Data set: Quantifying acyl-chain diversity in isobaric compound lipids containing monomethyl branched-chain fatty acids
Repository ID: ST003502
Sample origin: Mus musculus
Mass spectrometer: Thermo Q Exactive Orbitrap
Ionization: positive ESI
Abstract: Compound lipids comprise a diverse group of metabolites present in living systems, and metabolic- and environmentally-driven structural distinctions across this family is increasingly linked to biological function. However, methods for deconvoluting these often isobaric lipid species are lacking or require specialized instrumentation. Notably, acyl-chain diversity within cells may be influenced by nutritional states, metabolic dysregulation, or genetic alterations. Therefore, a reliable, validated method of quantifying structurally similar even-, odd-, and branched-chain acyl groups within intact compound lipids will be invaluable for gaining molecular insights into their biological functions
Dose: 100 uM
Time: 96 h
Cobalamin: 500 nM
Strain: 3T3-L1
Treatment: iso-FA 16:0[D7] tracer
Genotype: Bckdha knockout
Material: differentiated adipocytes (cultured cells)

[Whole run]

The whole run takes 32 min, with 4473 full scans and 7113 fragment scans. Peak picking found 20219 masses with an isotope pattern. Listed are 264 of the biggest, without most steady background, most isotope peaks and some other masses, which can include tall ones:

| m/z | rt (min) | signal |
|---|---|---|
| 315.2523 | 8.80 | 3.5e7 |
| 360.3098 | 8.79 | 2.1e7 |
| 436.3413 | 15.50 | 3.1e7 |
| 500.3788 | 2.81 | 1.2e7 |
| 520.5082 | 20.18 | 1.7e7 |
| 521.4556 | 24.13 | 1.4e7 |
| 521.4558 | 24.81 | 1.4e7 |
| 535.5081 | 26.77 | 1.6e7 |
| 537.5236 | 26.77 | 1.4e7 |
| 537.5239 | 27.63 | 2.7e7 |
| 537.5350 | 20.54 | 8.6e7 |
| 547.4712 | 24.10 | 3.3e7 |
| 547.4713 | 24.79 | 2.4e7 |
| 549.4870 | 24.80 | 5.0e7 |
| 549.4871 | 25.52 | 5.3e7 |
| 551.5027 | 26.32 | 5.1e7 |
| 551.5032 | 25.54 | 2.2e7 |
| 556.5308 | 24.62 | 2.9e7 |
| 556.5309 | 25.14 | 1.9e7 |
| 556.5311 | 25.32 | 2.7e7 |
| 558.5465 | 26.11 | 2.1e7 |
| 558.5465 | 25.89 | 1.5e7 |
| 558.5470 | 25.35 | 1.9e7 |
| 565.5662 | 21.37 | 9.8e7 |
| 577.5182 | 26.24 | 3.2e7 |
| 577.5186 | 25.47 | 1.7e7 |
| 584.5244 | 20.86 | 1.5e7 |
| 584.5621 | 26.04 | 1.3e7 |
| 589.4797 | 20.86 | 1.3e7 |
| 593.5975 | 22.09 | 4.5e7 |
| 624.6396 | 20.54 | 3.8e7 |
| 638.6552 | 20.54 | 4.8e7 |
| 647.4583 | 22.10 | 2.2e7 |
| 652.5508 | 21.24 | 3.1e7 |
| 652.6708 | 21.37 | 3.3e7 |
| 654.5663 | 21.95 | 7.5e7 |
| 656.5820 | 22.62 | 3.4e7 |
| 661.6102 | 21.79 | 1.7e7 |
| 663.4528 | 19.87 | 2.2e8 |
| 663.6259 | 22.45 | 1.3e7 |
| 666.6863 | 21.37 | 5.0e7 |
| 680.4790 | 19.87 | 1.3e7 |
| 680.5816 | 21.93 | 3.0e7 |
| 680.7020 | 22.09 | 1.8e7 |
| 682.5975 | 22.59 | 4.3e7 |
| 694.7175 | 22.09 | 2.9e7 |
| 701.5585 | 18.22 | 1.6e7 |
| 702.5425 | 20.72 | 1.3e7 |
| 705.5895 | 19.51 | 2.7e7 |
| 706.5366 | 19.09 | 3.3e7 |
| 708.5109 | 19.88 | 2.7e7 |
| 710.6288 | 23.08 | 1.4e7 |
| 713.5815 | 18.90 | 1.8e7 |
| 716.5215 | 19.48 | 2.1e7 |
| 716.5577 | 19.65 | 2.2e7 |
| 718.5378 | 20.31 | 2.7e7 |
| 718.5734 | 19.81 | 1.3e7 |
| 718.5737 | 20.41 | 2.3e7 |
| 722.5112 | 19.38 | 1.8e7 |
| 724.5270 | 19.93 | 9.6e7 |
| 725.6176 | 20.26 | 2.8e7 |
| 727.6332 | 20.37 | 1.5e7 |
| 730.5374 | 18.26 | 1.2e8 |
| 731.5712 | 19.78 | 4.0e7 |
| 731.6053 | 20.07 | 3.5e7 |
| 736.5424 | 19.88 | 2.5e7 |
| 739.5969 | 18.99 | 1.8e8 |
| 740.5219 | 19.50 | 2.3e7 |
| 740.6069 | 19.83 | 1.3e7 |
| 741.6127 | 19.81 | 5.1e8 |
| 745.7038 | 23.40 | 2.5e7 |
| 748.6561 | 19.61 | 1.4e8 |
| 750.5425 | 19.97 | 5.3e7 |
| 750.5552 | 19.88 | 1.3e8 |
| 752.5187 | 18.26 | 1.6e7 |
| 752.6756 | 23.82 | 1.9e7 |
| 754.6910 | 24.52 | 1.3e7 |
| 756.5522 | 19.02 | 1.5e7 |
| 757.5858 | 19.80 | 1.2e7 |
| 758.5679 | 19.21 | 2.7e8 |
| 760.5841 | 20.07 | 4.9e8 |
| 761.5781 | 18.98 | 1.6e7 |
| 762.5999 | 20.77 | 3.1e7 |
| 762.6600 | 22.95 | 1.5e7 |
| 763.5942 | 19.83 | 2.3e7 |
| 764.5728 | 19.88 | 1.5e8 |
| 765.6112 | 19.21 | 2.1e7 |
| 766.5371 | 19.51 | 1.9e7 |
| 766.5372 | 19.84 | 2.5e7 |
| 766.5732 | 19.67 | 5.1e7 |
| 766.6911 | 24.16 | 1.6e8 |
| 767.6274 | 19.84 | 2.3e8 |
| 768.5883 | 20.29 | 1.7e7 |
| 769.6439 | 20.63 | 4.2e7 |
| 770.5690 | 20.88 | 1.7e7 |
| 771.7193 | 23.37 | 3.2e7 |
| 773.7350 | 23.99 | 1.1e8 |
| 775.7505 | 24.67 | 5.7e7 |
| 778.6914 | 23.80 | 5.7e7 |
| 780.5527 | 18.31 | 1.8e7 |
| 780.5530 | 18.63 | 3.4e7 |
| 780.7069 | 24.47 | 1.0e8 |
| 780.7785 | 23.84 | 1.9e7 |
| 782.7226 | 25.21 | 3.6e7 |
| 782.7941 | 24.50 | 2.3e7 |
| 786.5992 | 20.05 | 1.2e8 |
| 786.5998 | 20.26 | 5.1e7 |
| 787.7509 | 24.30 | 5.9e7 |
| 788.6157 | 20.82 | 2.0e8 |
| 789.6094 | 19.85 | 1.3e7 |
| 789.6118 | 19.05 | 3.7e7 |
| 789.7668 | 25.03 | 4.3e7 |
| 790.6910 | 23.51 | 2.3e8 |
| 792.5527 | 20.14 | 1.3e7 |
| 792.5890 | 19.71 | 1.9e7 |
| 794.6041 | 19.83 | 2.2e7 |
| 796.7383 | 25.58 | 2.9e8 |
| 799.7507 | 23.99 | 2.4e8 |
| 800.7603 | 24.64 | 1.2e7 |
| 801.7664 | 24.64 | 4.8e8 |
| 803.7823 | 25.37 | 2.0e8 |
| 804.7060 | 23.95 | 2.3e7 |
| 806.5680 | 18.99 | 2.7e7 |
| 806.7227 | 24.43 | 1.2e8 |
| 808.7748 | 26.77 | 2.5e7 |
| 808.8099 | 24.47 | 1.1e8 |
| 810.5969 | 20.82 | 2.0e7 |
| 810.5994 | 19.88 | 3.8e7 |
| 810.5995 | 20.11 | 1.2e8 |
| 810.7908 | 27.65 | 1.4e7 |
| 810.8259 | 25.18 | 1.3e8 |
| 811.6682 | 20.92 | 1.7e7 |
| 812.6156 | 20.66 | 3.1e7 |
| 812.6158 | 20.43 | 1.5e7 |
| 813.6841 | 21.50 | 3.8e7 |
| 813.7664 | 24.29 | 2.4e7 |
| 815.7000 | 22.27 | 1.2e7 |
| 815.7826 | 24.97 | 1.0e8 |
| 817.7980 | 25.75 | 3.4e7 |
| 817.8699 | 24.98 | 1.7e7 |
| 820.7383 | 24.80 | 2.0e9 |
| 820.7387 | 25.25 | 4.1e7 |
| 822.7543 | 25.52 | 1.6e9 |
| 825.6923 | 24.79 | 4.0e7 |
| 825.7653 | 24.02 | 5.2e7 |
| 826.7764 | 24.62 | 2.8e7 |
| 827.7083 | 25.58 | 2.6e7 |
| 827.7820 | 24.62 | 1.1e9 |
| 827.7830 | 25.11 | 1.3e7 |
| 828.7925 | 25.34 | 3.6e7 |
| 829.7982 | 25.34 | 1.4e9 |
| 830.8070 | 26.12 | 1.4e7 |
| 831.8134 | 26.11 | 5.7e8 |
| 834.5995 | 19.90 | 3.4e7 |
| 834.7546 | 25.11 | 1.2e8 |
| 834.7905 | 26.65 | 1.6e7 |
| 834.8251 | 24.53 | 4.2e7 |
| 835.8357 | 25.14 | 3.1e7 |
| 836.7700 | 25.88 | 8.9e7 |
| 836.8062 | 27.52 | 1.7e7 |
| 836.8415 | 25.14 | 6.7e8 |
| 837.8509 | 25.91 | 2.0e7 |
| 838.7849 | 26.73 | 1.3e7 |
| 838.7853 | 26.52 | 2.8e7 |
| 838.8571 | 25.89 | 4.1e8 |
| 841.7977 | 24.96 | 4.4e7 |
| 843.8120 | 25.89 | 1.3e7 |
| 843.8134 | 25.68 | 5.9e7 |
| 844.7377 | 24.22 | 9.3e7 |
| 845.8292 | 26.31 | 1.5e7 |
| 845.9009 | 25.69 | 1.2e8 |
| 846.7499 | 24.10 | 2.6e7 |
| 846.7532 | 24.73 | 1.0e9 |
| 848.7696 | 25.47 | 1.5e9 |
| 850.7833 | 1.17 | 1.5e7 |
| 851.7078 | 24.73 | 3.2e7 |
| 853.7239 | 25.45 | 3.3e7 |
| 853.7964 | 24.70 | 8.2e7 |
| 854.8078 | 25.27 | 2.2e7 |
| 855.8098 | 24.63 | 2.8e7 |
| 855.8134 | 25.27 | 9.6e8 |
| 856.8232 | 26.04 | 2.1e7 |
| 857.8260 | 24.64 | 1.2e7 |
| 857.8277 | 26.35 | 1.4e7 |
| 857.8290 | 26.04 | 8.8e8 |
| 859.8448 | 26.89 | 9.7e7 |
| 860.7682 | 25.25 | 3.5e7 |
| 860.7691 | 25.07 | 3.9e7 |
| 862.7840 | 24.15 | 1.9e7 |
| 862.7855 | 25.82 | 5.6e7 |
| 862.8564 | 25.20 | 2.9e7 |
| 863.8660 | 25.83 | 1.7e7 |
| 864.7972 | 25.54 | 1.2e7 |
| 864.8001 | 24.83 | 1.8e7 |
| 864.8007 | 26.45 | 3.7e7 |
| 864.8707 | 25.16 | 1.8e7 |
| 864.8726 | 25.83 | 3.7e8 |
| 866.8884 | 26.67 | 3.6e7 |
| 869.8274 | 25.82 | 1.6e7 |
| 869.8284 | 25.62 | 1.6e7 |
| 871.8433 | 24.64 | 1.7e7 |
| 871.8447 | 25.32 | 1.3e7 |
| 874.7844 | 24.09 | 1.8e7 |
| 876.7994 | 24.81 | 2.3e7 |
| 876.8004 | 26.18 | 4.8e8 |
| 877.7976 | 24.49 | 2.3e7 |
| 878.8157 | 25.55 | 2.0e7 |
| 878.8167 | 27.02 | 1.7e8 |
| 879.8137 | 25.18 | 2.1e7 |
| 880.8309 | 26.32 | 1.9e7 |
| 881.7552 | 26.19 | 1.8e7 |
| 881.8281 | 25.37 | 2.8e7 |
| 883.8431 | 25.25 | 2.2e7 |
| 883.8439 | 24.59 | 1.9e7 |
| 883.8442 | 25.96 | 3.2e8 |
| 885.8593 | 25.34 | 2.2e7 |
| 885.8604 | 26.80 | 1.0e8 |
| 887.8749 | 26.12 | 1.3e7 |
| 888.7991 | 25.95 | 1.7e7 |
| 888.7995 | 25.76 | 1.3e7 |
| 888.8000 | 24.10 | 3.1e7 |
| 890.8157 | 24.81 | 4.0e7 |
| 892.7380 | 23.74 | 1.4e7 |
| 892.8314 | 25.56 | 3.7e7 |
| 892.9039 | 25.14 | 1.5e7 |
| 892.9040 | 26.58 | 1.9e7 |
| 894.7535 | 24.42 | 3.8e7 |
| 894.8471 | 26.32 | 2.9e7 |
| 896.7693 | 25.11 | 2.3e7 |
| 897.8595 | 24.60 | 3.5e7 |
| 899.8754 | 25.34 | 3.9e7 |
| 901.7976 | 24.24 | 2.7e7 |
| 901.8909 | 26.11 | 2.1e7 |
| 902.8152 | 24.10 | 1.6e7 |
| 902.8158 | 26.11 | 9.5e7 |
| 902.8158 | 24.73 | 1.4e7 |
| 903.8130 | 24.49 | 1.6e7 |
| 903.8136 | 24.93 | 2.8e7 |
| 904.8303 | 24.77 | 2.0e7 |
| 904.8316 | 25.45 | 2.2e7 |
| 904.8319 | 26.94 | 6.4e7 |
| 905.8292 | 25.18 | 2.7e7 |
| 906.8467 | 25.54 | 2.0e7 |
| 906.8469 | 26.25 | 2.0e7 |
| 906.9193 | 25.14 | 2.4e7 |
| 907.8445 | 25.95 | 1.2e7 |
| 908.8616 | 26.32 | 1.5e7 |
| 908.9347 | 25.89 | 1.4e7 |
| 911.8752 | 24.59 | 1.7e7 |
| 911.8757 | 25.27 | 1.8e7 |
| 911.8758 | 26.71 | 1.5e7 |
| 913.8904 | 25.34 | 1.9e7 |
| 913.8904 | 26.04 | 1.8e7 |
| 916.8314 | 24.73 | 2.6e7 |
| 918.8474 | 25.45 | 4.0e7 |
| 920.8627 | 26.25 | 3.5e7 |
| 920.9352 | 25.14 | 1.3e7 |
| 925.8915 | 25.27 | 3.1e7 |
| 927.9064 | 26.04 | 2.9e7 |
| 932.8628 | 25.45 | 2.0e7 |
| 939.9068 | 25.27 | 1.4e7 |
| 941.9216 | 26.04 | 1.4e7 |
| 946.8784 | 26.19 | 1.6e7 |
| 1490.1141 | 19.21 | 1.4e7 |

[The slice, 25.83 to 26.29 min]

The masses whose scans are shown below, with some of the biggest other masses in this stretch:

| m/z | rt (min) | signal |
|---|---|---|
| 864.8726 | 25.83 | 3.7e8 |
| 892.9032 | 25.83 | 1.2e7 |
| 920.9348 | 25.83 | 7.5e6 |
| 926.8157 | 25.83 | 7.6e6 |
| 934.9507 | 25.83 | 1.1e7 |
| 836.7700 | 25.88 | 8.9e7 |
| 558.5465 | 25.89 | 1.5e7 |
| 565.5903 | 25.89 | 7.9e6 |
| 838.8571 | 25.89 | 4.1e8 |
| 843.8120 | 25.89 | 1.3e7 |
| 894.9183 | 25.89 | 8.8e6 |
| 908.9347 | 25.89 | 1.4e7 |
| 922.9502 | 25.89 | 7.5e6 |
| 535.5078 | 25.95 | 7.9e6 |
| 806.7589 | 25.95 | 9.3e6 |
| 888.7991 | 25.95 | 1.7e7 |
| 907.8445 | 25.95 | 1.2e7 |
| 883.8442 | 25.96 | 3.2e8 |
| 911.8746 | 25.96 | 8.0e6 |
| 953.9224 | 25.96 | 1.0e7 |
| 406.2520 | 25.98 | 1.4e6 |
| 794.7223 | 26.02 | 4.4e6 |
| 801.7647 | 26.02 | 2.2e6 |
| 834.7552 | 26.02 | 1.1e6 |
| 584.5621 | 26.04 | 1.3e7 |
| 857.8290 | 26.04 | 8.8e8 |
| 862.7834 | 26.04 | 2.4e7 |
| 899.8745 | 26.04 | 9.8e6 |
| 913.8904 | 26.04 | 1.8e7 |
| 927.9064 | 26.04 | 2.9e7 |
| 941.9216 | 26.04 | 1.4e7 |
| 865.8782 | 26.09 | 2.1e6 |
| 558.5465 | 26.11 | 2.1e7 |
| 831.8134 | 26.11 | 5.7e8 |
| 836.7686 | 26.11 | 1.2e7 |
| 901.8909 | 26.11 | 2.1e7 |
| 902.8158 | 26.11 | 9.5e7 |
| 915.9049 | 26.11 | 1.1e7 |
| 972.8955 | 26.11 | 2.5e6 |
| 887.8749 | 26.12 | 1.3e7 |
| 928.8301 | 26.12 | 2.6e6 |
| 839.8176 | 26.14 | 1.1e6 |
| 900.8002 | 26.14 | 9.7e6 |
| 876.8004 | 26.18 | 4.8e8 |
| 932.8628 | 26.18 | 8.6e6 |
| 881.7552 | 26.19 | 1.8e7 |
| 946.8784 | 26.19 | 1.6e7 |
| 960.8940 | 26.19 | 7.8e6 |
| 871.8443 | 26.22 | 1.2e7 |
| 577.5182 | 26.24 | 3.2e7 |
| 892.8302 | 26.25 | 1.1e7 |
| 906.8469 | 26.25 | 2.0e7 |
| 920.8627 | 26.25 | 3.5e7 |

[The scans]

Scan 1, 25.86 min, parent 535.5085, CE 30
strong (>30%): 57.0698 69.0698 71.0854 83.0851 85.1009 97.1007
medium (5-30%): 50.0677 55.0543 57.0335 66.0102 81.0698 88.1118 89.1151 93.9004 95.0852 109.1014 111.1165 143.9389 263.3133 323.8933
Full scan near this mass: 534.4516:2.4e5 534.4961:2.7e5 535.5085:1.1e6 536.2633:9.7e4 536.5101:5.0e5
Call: By mass alone: 111.1165 C8H15+, 109.1014 C8H13+, 97.1007 C7H13+, 95.0852 C7H11+, 88.1118 C5H14N+, 85.1009 C6H13+, 83.0851 C6H11+, 81.0698 C6H9+, 71.0854 C5H11+, 69.0698 C5H9+, 57.0698 C4H9+, 57.0335 C3H5O+, 55.0543 C4H7+.

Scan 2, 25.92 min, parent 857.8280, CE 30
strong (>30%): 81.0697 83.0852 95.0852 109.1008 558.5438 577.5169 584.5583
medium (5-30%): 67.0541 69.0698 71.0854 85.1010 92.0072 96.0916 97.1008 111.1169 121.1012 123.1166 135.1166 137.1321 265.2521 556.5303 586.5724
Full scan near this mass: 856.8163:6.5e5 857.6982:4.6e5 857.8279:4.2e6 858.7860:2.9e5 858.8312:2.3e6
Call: By mass alone: 137.1321 C10H17+, 135.1166 C10H15+, 123.1166 C9H15+, 121.1012 C9H13+, 111.1169 C8H15+, 109.1008 C8H13+, 97.1008 C7H13+, 95.0852 C7H11+, 85.1010 C6H13+, 83.0852 C6H11+, 81.0697 C6H9+, 71.0854 C5H11+, 69.0698 C5H9+, 67.0541 C5H7+.

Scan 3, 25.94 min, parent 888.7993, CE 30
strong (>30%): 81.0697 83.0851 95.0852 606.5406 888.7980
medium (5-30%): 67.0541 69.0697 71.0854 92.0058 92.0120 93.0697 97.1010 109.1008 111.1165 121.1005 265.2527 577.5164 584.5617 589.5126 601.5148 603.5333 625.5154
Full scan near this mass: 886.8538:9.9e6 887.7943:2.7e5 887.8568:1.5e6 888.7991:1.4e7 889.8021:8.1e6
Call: The ion is C56H106NO6+. Class: Glycerolipids.
Peak formulas, by exact mass:
  67.0541: C5H7+
  69.0697: C5H9+
  71.0854: C5H11+
  81.0697: C6H9+
  83.0851: C6H11+
  93.0697: C7H9+
  95.0852: C7H11+
  97.1010: C7H13+
  109.1008: C8H13+
  111.1165: C8H15+
  121.1005: C9H13+
  265.2527: C18H33O+
  577.5164: C37H69O4+
  584.5617: C36H74NO4+
  603.5333: C39H71O4+
  888.7980: C56H106NO6+ (precursor)

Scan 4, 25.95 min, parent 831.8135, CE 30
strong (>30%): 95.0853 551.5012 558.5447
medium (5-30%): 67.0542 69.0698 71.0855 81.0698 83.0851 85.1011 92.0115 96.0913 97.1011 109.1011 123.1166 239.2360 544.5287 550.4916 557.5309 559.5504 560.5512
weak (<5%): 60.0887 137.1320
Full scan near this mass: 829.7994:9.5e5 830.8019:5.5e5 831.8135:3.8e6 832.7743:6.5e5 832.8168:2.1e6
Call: By mass alone: 123.1166 C9H15+, 109.1011 C8H13+, 97.1011 C7H13+, 95.0853 C7H11+, 85.1011 C6H13+, 83.0851 C6H11+, 81.0698 C6H9+, 71.0855 C5H11+, 69.0698 C5H9+, 67.0542 C5H7+.

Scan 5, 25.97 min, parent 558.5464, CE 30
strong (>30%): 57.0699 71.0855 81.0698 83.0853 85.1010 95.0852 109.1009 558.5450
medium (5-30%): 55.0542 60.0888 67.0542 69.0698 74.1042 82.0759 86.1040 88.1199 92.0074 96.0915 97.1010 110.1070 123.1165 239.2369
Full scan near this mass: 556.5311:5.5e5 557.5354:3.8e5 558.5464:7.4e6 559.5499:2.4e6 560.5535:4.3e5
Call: By mass alone: 123.1165 C9H15+, 109.1009 C8H13+, 97.1010 C7H13+, 95.0852 C7H11+, 85.1010 C6H13+, 83.0853 C6H11+, 81.0698 C6H9+, 71.0855 C5H11+, 69.0698 C5H9+, 67.0542 C5H7+, 57.0699 C4H9+, 55.0542 C4H7+. Tentative formulas, best first: C34H72NO4+ 0.42.

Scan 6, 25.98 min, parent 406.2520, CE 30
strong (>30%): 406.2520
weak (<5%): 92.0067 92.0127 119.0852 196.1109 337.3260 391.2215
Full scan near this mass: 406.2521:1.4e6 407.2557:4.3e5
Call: Best ion formula, uncertain: C30H32N+. This scan alone may not settle the call.

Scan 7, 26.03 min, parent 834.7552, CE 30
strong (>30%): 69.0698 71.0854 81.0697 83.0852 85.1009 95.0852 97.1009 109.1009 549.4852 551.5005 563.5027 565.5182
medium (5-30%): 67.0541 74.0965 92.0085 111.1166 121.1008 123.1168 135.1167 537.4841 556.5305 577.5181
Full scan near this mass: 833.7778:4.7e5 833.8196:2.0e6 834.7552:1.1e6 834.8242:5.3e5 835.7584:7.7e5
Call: C52H100NO6+; most likely C52H96O6 as [M+NH4]+. No structure assigned. Class: Glycerolipids.
Peak formulas, by exact mass:
  67.0541: C5H7+
  69.0698: C5H9+
  71.0854: C5H11+
  81.0697: C6H9+
  83.0852: C6H11+
  85.1009: C6H13+
  95.0852: C7H11+
  97.1009: C7H13+
  109.1009: C8H13+
  111.1166: C8H15+
  121.1008: C9H13+
  123.1168: C9H15+
  135.1167: C10H15+
  549.4852: C35H65O4+
  551.5005: C35H67O4+
  563.5027: C36H67O4+
  565.5182: C36H69O4+
  577.5181: C37H69O4+

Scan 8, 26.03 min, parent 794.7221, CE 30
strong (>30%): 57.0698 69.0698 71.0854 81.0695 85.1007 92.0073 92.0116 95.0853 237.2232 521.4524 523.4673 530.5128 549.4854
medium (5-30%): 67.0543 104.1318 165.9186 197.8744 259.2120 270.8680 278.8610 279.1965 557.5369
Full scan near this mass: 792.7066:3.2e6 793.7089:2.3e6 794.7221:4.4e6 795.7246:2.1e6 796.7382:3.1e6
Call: The ion is C49H96NO6+.

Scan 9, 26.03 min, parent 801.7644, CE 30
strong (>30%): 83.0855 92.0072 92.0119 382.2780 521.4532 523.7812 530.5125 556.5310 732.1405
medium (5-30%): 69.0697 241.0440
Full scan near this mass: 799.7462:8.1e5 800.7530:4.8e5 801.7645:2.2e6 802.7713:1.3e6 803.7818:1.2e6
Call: By mass alone: 83.0855 C6H11+, 69.0697 C5H9+.

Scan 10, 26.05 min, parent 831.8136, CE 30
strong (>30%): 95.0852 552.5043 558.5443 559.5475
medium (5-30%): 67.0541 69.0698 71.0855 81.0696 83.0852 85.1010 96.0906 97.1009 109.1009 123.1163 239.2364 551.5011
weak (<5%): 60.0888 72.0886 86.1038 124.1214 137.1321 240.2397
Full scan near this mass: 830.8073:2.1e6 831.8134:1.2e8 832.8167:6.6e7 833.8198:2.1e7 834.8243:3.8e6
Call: By mass alone: 123.1163 C9H15+, 109.1009 C8H13+, 97.1009 C7H13+, 95.0852 C7H11+, 85.1010 C6H13+, 83.0852 C6H11+, 81.0696 C6H9+, 71.0855 C5H11+, 69.0698 C5H9+, 67.0541 C5H7+.

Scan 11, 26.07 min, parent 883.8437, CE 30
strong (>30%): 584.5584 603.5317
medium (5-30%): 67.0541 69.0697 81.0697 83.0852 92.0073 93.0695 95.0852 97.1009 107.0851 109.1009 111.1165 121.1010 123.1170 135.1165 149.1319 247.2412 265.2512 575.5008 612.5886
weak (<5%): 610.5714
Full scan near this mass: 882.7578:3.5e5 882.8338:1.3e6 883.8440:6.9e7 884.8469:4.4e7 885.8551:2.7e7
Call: By mass alone: 149.1319 C11H17+, 135.1165 C10H15+, 123.1170 C9H15+, 121.1010 C9H13+, 111.1165 C8H15+, 109.1009 C8H13+, 107.0851 C8H11+, 97.1009 C7H13+, 95.0852 C7H11+, 93.0695 C7H9+, 83.0852 C6H11+, 81.0697 C6H9+, 69.0697 C5H9+, 67.0541 C5H7+.

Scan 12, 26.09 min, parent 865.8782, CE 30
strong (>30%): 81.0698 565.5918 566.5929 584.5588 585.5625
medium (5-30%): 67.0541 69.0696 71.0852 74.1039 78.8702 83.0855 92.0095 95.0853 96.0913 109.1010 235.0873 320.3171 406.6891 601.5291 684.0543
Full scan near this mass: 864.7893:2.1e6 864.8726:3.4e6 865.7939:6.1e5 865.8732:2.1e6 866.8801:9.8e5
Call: By mass alone: 109.1010 C8H13+, 95.0853 C7H11+, 83.0855 C6H11+, 81.0698 C6H9+, 71.0852 C5H11+, 69.0696 C5H9+, 67.0541 C5H7+.

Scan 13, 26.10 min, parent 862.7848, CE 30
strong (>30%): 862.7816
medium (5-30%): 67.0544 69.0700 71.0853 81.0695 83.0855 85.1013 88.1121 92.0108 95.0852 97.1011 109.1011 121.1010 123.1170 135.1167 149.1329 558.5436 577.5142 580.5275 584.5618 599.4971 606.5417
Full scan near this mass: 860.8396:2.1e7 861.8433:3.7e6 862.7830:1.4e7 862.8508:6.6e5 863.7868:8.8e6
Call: Best ion formula, uncertain: C54H104NO6+. Class: Glycerolipids.
Peak formulas, by exact mass:
  67.0544: C5H7+
  69.0700: C5H9+
  71.0853: C5H11+
  81.0695: C6H9+
  83.0855: C6H11+
  85.1013: C6H13+
  95.0852: C7H11+
  97.1011: C7H13+
  109.1011: C8H13+
  121.1010: C9H13+
  123.1170: C9H15+
  135.1167: C10H15+
  149.1329: C11H17+
  558.5436: C34H72NO4+
  580.5275: C36H70NO4+
  584.5618: C36H74NO4+
  862.7816: C54H104NO6+ (precursor)

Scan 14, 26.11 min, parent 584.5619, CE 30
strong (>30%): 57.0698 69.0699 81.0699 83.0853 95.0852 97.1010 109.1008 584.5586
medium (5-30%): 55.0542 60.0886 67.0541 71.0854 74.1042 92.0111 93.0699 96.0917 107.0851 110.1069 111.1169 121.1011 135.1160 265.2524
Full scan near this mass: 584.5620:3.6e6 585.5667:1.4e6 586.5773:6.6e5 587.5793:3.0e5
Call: Elutes with scan 13, whose fragments include this mass, so it may be a piece formed before the scan. Going by this scan only: Tentative formulas, best first: C36H74NO4+ 0.56. If C36H74NO4+: fragment formulas: 265.2524 C18H33O+, 135.1160 C10H15+, 121.1011 C9H13+, 111.1169 C8H15+, 109.1008 C8H13+, 107.0851 C8H11+, 97.1010 C7H13+, 95.0852 C7H11+, 93.0699 C7H9+, 83.0853 C6H11+, 81.0699 C6H9+, 71.0854 C5H11+, 69.0699 C5H9+, 67.0541 C5H7+, 57.0698 C4H9+, 55.0542 C4H7+.

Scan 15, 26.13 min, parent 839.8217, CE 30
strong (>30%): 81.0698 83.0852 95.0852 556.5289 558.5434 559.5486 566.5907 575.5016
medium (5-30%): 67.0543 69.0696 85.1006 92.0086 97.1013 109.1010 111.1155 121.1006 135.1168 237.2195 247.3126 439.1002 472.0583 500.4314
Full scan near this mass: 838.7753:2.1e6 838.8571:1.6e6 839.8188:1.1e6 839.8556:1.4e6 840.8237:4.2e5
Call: By mass alone: 135.1168 C10H15+, 121.1006 C9H13+, 109.1010 C8H13+, 97.1013 C7H13+, 95.0852 C7H11+, 85.1006 C6H13+, 83.0852 C6H11+, 81.0698 C6H9+, 69.0696 C5H9+, 67.0543 C5H7+. The spectrum may be mixed.

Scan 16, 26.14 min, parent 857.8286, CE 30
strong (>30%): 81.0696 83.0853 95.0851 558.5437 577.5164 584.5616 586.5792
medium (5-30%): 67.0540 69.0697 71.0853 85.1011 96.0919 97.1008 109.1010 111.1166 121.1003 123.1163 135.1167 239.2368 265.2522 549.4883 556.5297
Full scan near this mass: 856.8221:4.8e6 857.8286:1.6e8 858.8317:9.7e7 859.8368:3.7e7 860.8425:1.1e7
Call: By mass alone: 135.1167 C10H15+, 123.1163 C9H15+, 121.1003 C9H13+, 111.1166 C8H15+, 109.1010 C8H13+, 97.1008 C7H13+, 95.0851 C7H11+, 85.1011 C6H13+, 83.0853 C6H11+, 81.0696 C6H9+, 71.0853 C5H11+, 69.0697 C5H9+, 67.0540 C5H7+.

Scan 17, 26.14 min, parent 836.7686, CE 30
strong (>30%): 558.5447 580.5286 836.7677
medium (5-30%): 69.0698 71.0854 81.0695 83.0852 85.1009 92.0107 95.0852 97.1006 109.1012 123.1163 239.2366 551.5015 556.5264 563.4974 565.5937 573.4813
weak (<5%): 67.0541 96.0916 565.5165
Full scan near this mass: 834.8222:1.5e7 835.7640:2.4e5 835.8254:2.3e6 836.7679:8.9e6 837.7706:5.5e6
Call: The ion is C52H102NO6+. Class: Glycerolipids.
Peak formulas, by exact mass:
  67.0541: C5H7+
  69.0698: C5H9+
  71.0854: C5H11+
  81.0695: C6H9+
  83.0852: C6H11+
  85.1009: C6H13+
  95.0852: C7H11+
  97.1006: C7H13+
  109.1012: C8H13+
  123.1163: C9H15+
  239.2366: C16H31O+
  551.5015: C35H67O4+
  556.5264: C34H70NO4+
  558.5447: C34H72NO4+
  565.5165: C36H69O4+
  580.5286: C36H70NO4+
  836.7677: C52H102NO6+ (precursor)

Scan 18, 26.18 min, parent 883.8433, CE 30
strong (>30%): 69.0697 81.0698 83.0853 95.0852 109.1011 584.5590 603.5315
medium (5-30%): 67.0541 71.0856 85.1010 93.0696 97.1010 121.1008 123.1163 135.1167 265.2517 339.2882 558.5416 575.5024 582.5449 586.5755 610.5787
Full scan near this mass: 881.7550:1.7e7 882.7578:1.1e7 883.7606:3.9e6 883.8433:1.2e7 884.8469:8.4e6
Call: By mass alone: 135.1167 C10H15+, 123.1163 C9H15+, 121.1008 C9H13+, 109.1011 C8H13+, 97.1010 C7H13+, 95.0852 C7H11+, 93.0696 C7H9+, 85.1010 C6H13+, 83.0853 C6H11+, 81.0698 C6H9+, 71.0856 C5H11+, 69.0697 C5H9+, 67.0541 C5H7+.

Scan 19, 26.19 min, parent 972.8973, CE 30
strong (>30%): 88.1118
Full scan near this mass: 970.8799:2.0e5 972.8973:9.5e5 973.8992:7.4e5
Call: Best ion formula, uncertain: C62H118NO6+. This scan alone may not settle the call.

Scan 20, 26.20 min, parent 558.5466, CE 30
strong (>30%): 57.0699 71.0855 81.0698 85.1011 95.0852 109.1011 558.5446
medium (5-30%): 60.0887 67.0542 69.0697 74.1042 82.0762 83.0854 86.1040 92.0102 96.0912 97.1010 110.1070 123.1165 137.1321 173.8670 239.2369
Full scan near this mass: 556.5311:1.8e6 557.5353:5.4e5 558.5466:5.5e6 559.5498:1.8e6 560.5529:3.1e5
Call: Appears at about the same time as scan 17, which has this ion among its fragments, so it may be a piece broken off in the ion source. From this scan alone: By mass alone: 137.1321 C10H17+, 123.1165 C9H15+, 109.1011 C8H13+, 97.1010 C7H13+, 95.0852 C7H11+, 85.1011 C6H13+, 83.0854 C6H11+, 81.0698 C6H9+, 71.0855 C5H11+, 69.0697 C5H9+, 67.0542 C5H7+, 57.0699 C4H9+. Tentative formulas, best first: C34H72NO4+ 0.33.

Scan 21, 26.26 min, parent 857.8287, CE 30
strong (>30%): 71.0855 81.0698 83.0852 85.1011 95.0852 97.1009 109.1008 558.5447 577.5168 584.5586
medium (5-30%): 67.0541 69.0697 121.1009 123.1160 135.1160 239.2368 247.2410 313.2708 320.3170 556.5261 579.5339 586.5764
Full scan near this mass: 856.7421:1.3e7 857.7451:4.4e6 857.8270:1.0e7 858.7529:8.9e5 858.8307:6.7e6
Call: By mass alone: 135.1160 C10H15+, 123.1160 C9H15+, 121.1009 C9H13+, 109.1008 C8H13+, 97.1009 C7H13+, 95.0852 C7H11+, 85.1011 C6H13+, 83.0852 C6H11+, 81.0698 C6H9+, 71.0855 C5H11+, 69.0697 C5H9+, 67.0541 C5H7+.

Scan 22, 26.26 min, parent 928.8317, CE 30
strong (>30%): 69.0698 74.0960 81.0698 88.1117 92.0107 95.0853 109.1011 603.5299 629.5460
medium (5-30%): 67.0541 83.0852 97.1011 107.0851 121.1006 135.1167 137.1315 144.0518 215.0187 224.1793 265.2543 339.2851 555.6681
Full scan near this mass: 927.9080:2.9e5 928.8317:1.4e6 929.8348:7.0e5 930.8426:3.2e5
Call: Best ion formula, uncertain: C59H110NO6+.
Peak formulas, by exact mass:
  67.0541: C5H7+
  69.0698: C5H9+
  81.0698: C6H9+
  83.0852: C6H11+
  95.0853: C7H11+
  97.1011: C7H13+
  107.0851: C8H11+
  109.1011: C8H13+
  121.1006: C9H13+
  135.1167: C10H15+
  137.1315: C10H17+

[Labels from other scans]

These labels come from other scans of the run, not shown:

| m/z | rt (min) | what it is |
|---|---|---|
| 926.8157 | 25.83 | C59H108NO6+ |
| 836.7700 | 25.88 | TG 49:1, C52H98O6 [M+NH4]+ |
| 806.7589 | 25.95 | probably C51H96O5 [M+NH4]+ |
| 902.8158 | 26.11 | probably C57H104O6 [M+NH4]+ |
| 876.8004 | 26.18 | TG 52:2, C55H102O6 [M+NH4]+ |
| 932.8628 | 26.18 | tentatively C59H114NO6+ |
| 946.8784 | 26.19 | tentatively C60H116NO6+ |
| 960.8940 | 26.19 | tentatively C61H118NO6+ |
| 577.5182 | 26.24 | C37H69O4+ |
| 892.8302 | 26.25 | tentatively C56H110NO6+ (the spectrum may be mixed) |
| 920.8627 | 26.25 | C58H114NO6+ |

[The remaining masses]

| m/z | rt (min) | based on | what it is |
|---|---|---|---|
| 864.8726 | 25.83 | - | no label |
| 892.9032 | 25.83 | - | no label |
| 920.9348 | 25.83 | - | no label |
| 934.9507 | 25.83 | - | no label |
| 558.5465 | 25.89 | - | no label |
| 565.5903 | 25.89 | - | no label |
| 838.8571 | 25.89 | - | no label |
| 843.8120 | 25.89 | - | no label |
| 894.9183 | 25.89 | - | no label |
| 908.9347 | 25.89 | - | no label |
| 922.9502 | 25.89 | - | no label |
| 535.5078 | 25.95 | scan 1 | no label |
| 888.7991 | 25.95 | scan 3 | C56H106NO6+ |
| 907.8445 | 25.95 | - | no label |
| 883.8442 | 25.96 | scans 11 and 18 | no label |
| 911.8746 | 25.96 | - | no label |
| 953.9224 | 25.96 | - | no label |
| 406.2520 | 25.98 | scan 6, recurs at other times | tentatively C30H32N+ (perhaps background, or a peak's tail) |
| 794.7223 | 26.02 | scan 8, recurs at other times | probably C49H96NO6+ (perhaps background, or a peak's tail) |
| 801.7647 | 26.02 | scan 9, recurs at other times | no label (perhaps background, or a peak's tail) |
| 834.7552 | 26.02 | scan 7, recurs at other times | probably C52H96O6 [M+NH4]+ (perhaps background, or a peak's tail) |
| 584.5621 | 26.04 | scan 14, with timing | probably an in-source fragment of the molecule that gives 862.7834 (tentatively C54H104NO6+) |
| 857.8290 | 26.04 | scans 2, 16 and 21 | no label |
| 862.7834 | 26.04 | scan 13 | tentatively C54H104NO6+ |
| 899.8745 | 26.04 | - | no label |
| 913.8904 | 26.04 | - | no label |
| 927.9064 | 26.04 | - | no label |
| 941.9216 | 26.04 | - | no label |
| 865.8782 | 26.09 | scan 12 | no label |
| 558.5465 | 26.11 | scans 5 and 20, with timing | probably an in-source fragment of the molecule that gives 836.7686 (C52H102NO6+) |
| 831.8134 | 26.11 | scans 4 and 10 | no label |
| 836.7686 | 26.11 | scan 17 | C52H102NO6+ |
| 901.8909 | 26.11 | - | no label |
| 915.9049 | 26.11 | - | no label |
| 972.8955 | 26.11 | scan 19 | tentatively C62H118NO6+ |
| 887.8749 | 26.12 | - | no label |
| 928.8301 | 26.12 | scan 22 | tentatively C59H110NO6+ |
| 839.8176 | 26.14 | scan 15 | no label |
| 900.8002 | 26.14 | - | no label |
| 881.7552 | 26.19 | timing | probably [M+Na]+ of the molecule that gives 876.8004 (TG 52:2) |
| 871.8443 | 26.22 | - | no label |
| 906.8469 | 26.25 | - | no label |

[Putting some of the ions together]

- At 26.18 min, 2 masses probably come from one molecule, TG 52:2 (C55H102O6): 876.8004 [M+NH4]+ and 881.7552 [M+Na]+.